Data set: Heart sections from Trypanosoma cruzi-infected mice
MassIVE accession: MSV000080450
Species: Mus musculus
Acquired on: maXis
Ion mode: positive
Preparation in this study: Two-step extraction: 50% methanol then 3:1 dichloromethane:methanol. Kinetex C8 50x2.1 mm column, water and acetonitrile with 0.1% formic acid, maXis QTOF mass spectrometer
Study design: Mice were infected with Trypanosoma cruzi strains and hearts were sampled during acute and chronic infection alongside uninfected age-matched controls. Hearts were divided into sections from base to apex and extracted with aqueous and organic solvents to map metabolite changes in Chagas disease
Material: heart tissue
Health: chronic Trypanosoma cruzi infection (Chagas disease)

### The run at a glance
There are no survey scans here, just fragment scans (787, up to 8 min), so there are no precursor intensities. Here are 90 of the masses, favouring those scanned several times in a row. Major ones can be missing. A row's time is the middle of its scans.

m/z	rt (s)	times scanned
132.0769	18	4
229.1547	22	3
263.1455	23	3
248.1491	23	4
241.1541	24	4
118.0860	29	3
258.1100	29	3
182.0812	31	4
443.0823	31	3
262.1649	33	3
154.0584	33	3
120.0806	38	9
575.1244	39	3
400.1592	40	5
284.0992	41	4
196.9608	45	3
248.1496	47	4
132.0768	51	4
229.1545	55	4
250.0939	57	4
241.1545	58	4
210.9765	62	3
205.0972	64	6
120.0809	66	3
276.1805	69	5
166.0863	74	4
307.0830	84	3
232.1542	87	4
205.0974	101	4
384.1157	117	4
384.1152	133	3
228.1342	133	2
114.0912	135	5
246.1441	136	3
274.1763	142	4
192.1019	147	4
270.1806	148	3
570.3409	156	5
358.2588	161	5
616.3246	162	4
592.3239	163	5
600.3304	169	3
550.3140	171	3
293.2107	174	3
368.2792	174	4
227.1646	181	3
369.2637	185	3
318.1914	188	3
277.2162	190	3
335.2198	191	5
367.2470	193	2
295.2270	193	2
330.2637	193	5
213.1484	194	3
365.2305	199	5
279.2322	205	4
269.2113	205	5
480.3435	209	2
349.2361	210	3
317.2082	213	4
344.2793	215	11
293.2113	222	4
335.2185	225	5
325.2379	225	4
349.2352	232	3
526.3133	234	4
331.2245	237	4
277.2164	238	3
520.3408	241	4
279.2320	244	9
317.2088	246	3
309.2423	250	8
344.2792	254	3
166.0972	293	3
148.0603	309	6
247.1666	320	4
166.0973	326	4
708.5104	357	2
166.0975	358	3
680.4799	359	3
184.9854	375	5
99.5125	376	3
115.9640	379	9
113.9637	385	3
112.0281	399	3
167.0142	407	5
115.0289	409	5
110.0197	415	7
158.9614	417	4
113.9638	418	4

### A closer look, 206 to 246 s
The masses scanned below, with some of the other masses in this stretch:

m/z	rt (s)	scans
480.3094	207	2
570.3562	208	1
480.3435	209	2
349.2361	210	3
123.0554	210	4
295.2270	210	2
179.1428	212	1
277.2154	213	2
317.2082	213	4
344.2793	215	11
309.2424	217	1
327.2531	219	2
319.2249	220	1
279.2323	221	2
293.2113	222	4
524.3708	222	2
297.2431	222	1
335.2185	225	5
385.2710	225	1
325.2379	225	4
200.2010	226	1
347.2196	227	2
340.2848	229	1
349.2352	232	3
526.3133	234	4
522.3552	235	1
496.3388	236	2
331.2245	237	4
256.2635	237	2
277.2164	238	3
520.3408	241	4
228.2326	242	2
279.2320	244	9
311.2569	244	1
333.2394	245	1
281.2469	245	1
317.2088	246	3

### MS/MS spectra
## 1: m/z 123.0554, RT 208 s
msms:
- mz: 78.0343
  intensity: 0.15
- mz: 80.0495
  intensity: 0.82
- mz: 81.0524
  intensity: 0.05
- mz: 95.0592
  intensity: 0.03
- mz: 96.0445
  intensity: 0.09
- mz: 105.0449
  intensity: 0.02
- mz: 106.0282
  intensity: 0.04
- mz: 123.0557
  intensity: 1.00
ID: Nicotinamide, NC(=O)c1cccnc1; C6H6N2O, [M+H]+. No standard was run. Confidence 0.91.
Ranked candidates for C6H6N2O [M+H]+: Nicotinamide, NC(=O)c1cccnc1 91% | something else 9%
Annotated peaks: 78.0343 = C5H4N+ | 80.0495 = C5H6N+ | 96.0445 = C5H6NO+ | 106.0282 = C6H4NO+ | 123.0557 = precursor

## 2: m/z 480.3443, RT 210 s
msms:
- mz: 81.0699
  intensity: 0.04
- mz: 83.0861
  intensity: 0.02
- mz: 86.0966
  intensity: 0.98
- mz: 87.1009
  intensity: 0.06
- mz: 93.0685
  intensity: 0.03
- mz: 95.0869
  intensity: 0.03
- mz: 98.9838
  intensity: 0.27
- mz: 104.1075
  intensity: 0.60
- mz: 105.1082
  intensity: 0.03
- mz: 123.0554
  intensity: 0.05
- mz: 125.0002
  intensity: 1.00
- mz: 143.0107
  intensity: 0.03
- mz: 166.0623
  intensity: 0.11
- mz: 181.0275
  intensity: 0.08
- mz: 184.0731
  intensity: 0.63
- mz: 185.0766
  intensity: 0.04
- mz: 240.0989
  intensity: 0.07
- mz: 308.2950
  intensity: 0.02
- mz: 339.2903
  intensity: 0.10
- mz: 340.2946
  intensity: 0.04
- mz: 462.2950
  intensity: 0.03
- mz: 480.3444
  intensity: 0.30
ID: C24H51NO6P+; most likely C24H50NO6P as [M+H]+. No structure assigned. Confidence 0.95.
Annotated peaks: 81.0699 = C6H9+ | 86.0966 = C5H12N+ | 98.9838 = H4O4P+ | 104.1075 = C5H14NO+ | 125.0002 = C2H6O4P+ | 166.0623 = C5H13NO3P+ | 184.0731 = C5H15NO4P+ | 240.0989 = C8H19NO5P+ | 339.2903 = C21H39O3+ | 480.3444 = precursor

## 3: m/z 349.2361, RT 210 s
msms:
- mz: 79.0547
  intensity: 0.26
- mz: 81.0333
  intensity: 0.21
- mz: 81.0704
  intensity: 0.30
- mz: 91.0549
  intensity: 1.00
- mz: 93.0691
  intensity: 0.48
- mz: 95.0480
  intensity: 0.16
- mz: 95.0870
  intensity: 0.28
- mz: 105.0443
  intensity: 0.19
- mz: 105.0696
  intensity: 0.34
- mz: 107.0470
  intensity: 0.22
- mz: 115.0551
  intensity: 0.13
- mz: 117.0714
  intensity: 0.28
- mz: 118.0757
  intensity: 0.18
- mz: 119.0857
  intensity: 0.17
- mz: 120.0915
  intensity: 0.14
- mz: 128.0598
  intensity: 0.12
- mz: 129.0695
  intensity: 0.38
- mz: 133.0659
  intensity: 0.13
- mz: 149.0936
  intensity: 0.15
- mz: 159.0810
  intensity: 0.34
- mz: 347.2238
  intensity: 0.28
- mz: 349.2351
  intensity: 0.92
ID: Ion formula C21H33O4+; adduct and structure open. Confidence 0.98.
Annotated peaks: 79.0547 = C6H7+ | 81.0333 = C5H5O+ | 81.0704 = C6H9+ | 91.0549 = C7H7+ | 93.0691 = C7H9+ | 105.0696 = C8H9+ | 115.0551 = C9H7+ | 119.0857 = C9H11+ | 129.0695 = C10H9+ | 159.0810 = C11H11O+ | 349.2351 = precursor

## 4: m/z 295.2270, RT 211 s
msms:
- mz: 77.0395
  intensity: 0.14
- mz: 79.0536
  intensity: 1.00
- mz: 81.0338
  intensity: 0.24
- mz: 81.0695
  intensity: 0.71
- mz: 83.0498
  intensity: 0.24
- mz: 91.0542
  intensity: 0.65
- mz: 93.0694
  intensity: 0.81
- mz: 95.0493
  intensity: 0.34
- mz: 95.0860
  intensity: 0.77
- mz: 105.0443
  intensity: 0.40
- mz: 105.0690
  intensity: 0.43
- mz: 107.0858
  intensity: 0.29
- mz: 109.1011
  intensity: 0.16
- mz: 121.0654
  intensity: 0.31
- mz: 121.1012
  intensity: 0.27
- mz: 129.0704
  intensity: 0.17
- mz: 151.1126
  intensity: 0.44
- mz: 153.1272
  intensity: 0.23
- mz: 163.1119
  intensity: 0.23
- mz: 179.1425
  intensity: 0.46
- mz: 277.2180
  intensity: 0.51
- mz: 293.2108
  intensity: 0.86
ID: Level 3: related to the [M+H]+ ion of 8-[3-oxo-2-[(E)-pent-2-enyl]cyclopenten-1-yl]octanoic acid, CCC=CCC1=C(CCCCCCCC(=O)O)CCC1=O, with +H2 (+2.0157 Da). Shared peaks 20, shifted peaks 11. Likely C18H30O3, observed as [M+H]+. The formula is firmer than the structure.
Annotated peaks: 79.0536 = C6H7+ | 81.0695 = C6H9+ | 91.0542 = C7H7+ | 93.0694 = C7H9+ | 95.0493 = C6H7O+ | 95.0860 = C7H11+ | 105.0690 = C8H9+ | 107.0858 = C8H11+ | 109.1011 = C8H13+ | 121.0654 = C8H9O+ | 121.1012 = C9H13+ | 129.0704 = C10H9+ | 151.1126 = C10H15O+ | 163.1119 = C11H15O+ | 179.1425 = C12H19O+

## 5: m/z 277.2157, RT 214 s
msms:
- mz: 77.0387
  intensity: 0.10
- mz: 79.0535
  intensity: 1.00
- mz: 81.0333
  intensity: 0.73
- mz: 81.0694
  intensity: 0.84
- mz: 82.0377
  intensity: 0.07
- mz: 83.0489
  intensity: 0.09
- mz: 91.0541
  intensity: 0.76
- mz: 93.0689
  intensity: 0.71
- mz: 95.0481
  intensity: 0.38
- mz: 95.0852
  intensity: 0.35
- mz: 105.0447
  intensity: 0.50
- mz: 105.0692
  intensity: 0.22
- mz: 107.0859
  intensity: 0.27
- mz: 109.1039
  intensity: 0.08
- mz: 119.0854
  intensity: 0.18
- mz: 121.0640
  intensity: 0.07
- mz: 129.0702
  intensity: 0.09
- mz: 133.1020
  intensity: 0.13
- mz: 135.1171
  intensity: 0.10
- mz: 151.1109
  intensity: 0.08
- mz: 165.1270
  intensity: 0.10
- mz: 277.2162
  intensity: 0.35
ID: Appears at about the same time as scan 4, and the two masses fit one molecule, C18H30O3, as [M+H]+ there and [M+H-H2O]+ here. The ion is then C18H29O2+.
Annotated peaks: 77.0387 = C6H5+ | 79.0535 = C6H7+ | 81.0333 = C5H5O+ | 81.0694 = C6H9+ | 83.0489 = C5H7O+ | 91.0541 = C7H7+ | 95.0852 = C7H11+ | 105.0692 = C8H9+ | 107.0859 = C8H11+ | 119.0854 = C9H11+ | 121.0640 = C8H9O+ | 129.0702 = C10H9+ | 133.1020 = C10H13+ | 135.1171 = C10H15+ | 151.1109 = C10H15O+ | 165.1270 = C11H17O+ | 277.2162 = precursor

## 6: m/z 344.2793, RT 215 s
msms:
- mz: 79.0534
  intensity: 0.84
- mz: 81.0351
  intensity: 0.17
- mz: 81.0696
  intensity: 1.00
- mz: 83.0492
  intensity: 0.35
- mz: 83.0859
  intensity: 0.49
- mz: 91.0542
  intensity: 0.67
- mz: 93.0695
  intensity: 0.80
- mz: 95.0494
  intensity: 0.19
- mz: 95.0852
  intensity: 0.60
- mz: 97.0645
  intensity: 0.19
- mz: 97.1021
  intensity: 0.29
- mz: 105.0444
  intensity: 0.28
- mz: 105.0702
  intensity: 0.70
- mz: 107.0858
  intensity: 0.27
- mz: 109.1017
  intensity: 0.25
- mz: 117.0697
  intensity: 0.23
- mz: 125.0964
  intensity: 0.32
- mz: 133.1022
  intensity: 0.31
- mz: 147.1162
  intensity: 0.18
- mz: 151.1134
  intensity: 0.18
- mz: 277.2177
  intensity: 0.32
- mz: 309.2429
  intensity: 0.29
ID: C19H38NO4+; most likely C19H34O4 as [M+NH4]+. No structure assigned. Confidence 0.90.
Annotated peaks: 79.0534 = C6H7+ | 81.0696 = C6H9+ | 83.0492 = C5H7O+ | 83.0859 = C6H11+ | 91.0542 = C7H7+ | 93.0695 = C7H9+ | 95.0494 = C6H7O+ | 95.0852 = C7H11+ | 97.0645 = C6H9O+ | 97.1021 = C7H13+ | 105.0702 = C8H9+ | 107.0858 = C8H11+ | 109.1017 = C8H13+ | 117.0697 = C9H9+ | 125.0964 = C8H13O+ | 133.1022 = C10H13+ | 147.1162 = C11H15+ | 277.2177 = C18H29O2+ | 309.2429 = C19H33O3+

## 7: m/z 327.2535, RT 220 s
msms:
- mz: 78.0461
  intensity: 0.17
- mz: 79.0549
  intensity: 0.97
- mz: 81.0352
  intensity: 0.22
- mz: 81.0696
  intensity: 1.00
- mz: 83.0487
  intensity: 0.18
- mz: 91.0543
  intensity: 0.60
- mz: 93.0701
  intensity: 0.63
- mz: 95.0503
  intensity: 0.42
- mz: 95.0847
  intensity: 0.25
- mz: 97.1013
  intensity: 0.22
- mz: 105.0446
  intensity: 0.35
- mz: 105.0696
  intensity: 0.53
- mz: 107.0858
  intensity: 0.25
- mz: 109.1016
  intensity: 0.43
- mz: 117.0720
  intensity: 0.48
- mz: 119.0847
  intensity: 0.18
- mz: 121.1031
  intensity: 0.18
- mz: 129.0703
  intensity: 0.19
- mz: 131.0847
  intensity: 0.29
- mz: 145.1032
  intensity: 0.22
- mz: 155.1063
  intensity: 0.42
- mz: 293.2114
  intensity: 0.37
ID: Appears at about the same time as scan 6, and the two masses fit one molecule, C19H34O4, as [M+NH4]+ there and [M+H]+ here. So this ion is probably C19H35O4+.
Annotated peaks: 78.0461 = C6H6+• | 79.0549 = C6H7+ | 81.0696 = C6H9+ | 83.0487 = C5H7O+ | 91.0543 = C7H7+ | 93.0701 = C7H9+ | 95.0847 = C7H11+ | 97.1013 = C7H13+ | 105.0696 = C8H9+ | 107.0858 = C8H11+ | 109.1016 = C8H13+ | 119.0847 = C9H11+ | 129.0703 = C10H9+ | 131.0847 = C10H11+ | 155.1063 = C9H15O2+ | 293.2114 = C18H29O3+

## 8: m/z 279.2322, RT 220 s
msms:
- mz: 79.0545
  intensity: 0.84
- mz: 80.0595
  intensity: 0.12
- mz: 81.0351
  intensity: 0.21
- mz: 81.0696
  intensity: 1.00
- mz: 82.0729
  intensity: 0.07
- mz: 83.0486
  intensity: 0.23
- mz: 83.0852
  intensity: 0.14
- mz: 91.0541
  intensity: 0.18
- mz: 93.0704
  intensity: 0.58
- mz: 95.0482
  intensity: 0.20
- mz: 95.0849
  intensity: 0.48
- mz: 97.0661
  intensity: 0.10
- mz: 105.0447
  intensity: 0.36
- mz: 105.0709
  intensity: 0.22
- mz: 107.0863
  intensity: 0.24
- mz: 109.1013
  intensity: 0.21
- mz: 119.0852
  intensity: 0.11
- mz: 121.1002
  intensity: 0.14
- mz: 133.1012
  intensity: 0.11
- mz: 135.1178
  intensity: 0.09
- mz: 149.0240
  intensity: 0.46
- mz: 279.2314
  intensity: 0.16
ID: Ion formula C18H31O2+; adduct and structure open. Confidence 1.00.
Annotated peaks: 79.0545 = C6H7+ | 81.0696 = C6H9+ | 83.0486 = C5H7O+ | 83.0852 = C6H11+ | 91.0541 = C7H7+ | 93.0704 = C7H9+ | 95.0482 = C6H7O+ | 95.0849 = C7H11+ | 105.0709 = C8H9+ | 107.0863 = C8H11+ | 109.1013 = C8H13+ | 119.0852 = C9H11+ | 121.1002 = C9H13+ | 133.1012 = C10H13+ | 135.1178 = C10H15+

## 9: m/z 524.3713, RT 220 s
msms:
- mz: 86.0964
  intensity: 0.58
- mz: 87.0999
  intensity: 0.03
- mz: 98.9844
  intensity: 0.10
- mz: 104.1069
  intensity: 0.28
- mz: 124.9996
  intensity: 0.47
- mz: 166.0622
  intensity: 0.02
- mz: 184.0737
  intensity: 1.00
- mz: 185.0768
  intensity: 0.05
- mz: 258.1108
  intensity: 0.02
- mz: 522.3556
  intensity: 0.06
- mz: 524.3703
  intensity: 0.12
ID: Lipid: LPC 18:0 (C26H54NO7P, [M+H]+).
Annotated peaks: 86.0964 = C5H12N+ | 98.9844 = H4O4P+ | 104.1069 = C5H14NO+ | 124.9996 = C2H6O4P+ | 184.0737 = C5H15NO4P+ | 524.3703 = precursor

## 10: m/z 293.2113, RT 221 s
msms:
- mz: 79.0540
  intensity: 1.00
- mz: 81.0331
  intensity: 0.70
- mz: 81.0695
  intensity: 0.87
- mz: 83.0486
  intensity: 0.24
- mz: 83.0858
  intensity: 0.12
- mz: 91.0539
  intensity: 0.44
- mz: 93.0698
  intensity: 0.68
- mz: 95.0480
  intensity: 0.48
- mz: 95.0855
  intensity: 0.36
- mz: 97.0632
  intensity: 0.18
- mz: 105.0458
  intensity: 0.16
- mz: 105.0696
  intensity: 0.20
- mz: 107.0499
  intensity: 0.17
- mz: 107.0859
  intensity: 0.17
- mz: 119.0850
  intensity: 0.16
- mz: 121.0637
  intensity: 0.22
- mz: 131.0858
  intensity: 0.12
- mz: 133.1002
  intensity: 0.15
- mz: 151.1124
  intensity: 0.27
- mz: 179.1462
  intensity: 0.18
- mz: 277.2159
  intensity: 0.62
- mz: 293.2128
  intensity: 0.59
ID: Ion formula C18H29O3+; adduct and structure open. Confidence 1.00.
Annotated peaks: 79.0540 = C6H7+ | 81.0331 = C5H5O+ | 81.0695 = C6H9+ | 83.0486 = C5H7O+ | 83.0858 = C6H11+ | 91.0539 = C7H7+ | 93.0698 = C7H9+ | 95.0855 = C7H11+ | 105.0696 = C8H9+ | 107.0499 = C7H7O+ | 107.0859 = C8H11+ | 119.0850 = C9H11+ | 131.0858 = C10H11+ | 133.1002 = C10H13+ | 151.1124 = C10H15O+ | 293.2128 = precursor

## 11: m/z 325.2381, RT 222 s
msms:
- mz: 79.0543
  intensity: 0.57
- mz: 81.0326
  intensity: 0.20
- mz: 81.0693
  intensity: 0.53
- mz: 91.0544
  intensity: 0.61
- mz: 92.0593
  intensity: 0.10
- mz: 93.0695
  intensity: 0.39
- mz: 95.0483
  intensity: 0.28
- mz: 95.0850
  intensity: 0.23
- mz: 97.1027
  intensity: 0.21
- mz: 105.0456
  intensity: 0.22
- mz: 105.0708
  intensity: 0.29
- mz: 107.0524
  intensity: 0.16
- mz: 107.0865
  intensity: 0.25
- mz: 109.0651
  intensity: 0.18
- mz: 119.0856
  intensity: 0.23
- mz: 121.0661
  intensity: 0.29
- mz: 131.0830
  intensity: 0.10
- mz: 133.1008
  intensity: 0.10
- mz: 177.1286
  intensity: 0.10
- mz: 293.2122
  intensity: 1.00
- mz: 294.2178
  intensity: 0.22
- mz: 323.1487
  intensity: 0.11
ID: Ion formula C19H33O4+; adduct and structure open. Confidence 1.00.
Annotated peaks: 79.0543 = C6H7+ | 81.0326 = C5H5O+ | 81.0693 = C6H9+ | 91.0544 = C7H7+ | 93.0695 = C7H9+ | 95.0483 = C6H7O+ | 95.0850 = C7H11+ | 105.0708 = C8H9+ | 107.0865 = C8H11+ | 109.0651 = C7H9O+ | 119.0856 = C9H11+ | 133.1008 = C10H13+ | 293.2122 = C18H29O3+

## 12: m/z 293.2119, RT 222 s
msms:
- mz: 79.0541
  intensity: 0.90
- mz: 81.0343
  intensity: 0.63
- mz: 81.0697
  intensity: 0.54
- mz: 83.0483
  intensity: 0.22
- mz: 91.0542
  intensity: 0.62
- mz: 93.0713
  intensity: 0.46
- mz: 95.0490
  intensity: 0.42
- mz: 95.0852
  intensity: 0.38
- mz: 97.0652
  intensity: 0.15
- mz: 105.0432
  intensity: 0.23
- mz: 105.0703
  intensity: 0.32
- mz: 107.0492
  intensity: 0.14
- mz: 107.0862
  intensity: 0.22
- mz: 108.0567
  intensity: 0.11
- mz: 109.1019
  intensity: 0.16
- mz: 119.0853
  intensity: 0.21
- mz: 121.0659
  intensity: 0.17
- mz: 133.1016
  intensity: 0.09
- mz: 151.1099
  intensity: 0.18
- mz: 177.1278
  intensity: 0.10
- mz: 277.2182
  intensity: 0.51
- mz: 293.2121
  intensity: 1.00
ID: Ion formula C18H29O3+; adduct and structure open. Confidence 1.00.
Annotated peaks: 79.0541 = C6H7+ | 81.0343 = C5H5O+ | 81.0697 = C6H9+ | 83.0483 = C5H7O+ | 91.0542 = C7H7+ | 95.0490 = C6H7O+ | 95.0852 = C7H11+ | 97.0652 = C6H9O+ | 105.0703 = C8H9+ | 107.0492 = C7H7O+ | 107.0862 = C8H11+ | 108.0567 = C7H8O+• | 109.1019 = C8H13+ | 119.0853 = C9H11+ | 133.1016 = C10H13+ | 177.1278 = C12H17O+ | 293.2121 = precursor

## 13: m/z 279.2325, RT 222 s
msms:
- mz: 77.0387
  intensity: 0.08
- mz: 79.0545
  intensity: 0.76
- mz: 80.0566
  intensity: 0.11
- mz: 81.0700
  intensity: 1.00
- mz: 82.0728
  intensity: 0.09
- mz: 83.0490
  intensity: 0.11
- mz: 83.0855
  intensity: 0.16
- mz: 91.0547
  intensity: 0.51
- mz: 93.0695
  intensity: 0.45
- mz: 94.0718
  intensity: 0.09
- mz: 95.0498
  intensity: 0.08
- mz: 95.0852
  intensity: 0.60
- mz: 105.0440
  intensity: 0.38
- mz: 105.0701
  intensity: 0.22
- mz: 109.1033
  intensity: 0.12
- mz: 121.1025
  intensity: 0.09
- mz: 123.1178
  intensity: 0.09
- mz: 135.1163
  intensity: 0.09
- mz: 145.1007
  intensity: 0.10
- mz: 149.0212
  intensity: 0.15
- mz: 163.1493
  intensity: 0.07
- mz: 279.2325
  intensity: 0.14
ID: Ion formula C18H31O2+; adduct and structure open. Confidence 1.00.
Annotated peaks: 77.0387 = C6H5+ | 79.0545 = C6H7+ | 81.0700 = C6H9+ | 83.0490 = C5H7O+ | 83.0855 = C6H11+ | 91.0547 = C7H7+ | 93.0695 = C7H9+ | 95.0498 = C6H7O+ | 95.0852 = C7H11+ | 105.0701 = C8H9+ | 123.1178 = C9H15+ | 135.1163 = C10H15+ | 145.1007 = C11H13+ | 279.2325 = precursor

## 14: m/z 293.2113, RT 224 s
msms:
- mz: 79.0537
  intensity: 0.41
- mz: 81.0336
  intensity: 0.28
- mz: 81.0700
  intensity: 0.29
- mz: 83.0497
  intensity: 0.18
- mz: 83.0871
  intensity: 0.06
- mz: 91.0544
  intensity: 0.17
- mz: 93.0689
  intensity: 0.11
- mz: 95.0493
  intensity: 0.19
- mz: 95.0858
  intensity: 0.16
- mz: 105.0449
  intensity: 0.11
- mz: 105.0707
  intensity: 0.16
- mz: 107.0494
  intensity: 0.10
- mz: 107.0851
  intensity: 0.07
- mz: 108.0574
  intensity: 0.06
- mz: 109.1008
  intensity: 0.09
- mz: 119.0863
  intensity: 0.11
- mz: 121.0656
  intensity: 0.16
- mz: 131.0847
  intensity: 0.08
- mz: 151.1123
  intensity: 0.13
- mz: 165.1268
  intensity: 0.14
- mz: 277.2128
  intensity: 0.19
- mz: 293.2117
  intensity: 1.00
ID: Ion formula C18H29O3+; adduct and structure open. Confidence 1.00.
Annotated peaks: 79.0537 = C6H7+ | 81.0336 = C5H5O+ | 81.0700 = C6H9+ | 83.0497 = C5H7O+ | 91.0544 = C7H7+ | 95.0493 = C6H7O+ | 95.0858 = C7H11+ | 105.0707 = C8H9+ | 107.0494 = C7H7O+ | 107.0851 = C8H11+ | 108.0574 = C7H8O+• | 109.1008 = C8H13+ | 119.0863 = C9H11+ | 121.0656 = C8H9O+ | 131.0847 = C10H11+ | 151.1123 = C10H15O+ | 165.1268 = C11H17O+ | 293.2117 = precursor

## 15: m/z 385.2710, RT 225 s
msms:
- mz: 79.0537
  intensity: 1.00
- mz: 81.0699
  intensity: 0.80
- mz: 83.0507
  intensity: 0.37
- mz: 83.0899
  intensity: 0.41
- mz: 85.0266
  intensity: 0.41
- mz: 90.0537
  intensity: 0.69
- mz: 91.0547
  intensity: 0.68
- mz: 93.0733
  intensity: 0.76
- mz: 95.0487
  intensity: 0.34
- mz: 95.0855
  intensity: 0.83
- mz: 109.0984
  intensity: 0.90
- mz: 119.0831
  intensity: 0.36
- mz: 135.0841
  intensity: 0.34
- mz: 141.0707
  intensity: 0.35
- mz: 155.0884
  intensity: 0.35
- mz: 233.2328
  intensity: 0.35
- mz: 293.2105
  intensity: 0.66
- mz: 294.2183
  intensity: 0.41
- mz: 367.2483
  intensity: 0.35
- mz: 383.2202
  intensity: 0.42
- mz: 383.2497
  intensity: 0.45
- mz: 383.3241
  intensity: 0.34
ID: Tentative composition C23H38NaO3+. Confidence 0.56.
Annotated peaks: 79.0537 = C6H7+ | 81.0699 = C6H9+ | 85.0266 = C2H6NaO2+ | 91.0547 = C7H7+ | 95.0487 = C6H7O+ | 95.0855 = C7H11+ | 141.0707 = C11H9+

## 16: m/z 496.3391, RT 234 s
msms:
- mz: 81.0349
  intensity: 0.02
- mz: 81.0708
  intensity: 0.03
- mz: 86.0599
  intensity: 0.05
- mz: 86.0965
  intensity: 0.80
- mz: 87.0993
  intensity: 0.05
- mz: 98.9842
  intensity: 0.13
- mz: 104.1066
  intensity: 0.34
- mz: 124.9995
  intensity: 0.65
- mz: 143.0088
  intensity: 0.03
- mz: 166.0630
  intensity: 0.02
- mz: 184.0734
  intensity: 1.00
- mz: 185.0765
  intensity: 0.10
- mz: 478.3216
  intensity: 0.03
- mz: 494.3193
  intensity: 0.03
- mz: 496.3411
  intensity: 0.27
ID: lysophosphatidylcholine; LPC 16:0; C24H50NO7P; [M+H]+. The spectrum gives chain length, not branching or attachment site.
Annotated peaks: 86.0599 = C4H8NO+ | 86.0965 = C5H12N+ | 98.9842 = H4O4P+ | 104.1066 = C5H14NO+ | 124.9995 = C2H6O4P+ | 184.0734 = C5H15NO4P+ | 496.3411 = precursor

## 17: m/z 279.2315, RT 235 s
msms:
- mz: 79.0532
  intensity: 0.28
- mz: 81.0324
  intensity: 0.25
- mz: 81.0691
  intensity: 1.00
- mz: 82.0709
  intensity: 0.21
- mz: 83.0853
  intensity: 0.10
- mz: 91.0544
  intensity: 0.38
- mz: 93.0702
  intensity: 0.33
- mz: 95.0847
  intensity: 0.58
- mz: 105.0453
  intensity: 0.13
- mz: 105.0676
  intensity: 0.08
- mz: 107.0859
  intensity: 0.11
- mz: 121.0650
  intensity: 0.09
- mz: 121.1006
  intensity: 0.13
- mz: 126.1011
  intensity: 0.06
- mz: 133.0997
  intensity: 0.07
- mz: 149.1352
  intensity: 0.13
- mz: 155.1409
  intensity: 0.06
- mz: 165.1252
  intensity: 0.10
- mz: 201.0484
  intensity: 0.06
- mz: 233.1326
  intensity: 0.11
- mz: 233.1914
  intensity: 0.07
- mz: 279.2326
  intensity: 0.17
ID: Ion formula C18H31O2+; adduct and structure open. Confidence 1.00.
Annotated peaks: 79.0532 = C6H7+ | 81.0691 = C6H9+ | 83.0853 = C6H11+ | 91.0544 = C7H7+ | 93.0702 = C7H9+ | 95.0847 = C7H11+ | 107.0859 = C8H11+ | 121.0650 = C8H9O+ | 121.1006 = C9H13+ | 233.1914 = C16H25O+ | 279.2326 = precursor

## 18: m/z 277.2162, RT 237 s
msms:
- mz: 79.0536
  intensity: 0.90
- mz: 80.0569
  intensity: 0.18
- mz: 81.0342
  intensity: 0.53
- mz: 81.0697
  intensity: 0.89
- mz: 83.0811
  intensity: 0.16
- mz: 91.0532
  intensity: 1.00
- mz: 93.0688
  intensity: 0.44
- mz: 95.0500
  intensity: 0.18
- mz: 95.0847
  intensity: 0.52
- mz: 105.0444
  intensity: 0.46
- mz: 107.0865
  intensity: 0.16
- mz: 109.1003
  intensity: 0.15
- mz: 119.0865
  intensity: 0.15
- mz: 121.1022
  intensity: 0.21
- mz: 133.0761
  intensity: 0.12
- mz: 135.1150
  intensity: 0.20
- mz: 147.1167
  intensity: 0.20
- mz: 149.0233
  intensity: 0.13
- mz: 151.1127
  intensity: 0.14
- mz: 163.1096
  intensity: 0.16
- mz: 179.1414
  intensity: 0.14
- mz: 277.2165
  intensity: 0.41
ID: Ion formula C18H29O2+; adduct and structure open. Confidence 1.00.
Annotated peaks: 79.0536 = C6H7+ | 81.0342 = C5H5O+ | 81.0697 = C6H9+ | 91.0532 = C7H7+ | 95.0500 = C6H7O+ | 95.0847 = C7H11+ | 107.0865 = C8H11+ | 109.1003 = C8H13+ | 119.0865 = C9H11+ | 121.1022 = C9H13+ | 147.1167 = C11H15+ | 151.1127 = C10H15O+ | 277.2165 = precursor

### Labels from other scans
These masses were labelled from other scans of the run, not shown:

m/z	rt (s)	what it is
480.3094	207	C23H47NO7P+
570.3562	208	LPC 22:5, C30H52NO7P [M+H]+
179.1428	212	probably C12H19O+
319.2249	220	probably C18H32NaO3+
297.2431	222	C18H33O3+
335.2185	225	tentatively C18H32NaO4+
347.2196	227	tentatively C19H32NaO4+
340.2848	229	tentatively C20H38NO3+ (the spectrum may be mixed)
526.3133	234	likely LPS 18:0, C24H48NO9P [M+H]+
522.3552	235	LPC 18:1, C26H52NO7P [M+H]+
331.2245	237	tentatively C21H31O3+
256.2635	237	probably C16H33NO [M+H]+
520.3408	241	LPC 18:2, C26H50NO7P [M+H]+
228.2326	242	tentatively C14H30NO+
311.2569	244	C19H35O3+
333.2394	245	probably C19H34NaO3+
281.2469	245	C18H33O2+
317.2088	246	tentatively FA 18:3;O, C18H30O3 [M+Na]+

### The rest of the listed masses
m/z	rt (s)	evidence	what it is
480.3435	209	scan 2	probably C24H50NO6P [M+H]+
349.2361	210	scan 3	C21H33O4+
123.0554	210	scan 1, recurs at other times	Nicotinamide, C6H6N2O [M+H]+ (perhaps background, or a peak's tail)
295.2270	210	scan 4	probably C18H30O3 [M+H]+
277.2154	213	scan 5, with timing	probably [M+H-H2O]+ of the molecule that gives 295.2270 (C18H30O3)
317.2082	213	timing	probably [M+Na]+ of the molecule that gives 295.2270 (C18H30O3)
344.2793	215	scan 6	probably C19H34O4 [M+NH4]+
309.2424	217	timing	probably [M+H-H2O]+ of the molecule that gives 344.2793 (C19H34O4)
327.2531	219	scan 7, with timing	probably [M+H]+ of the molecule that gives 344.2793 (C19H34O4)
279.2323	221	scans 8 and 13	C18H31O2+
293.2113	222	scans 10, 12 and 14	C18H29O3+
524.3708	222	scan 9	LPC 18:0, C26H54NO7P [M+H]+
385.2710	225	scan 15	tentatively C23H38NaO3+
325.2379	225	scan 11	C19H33O4+
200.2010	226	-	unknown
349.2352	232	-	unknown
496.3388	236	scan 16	LPC 16:0, C24H50NO7P [M+H]+
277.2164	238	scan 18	C18H29O2+
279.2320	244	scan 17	C18H31O2+

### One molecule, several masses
- At 210 s, 3 masses probably come from one molecule, C18H30O3: 295.2270 [M+H]+, 317.2082 [M+Na]+ and 277.2154 [M+H-H2O]+.
- At 215 s, 3 masses probably come from one molecule, C19H34O4: 344.2793 [M+NH4]+, 327.2531 [M+H]+ and 309.2424 [M+H-H2O]+.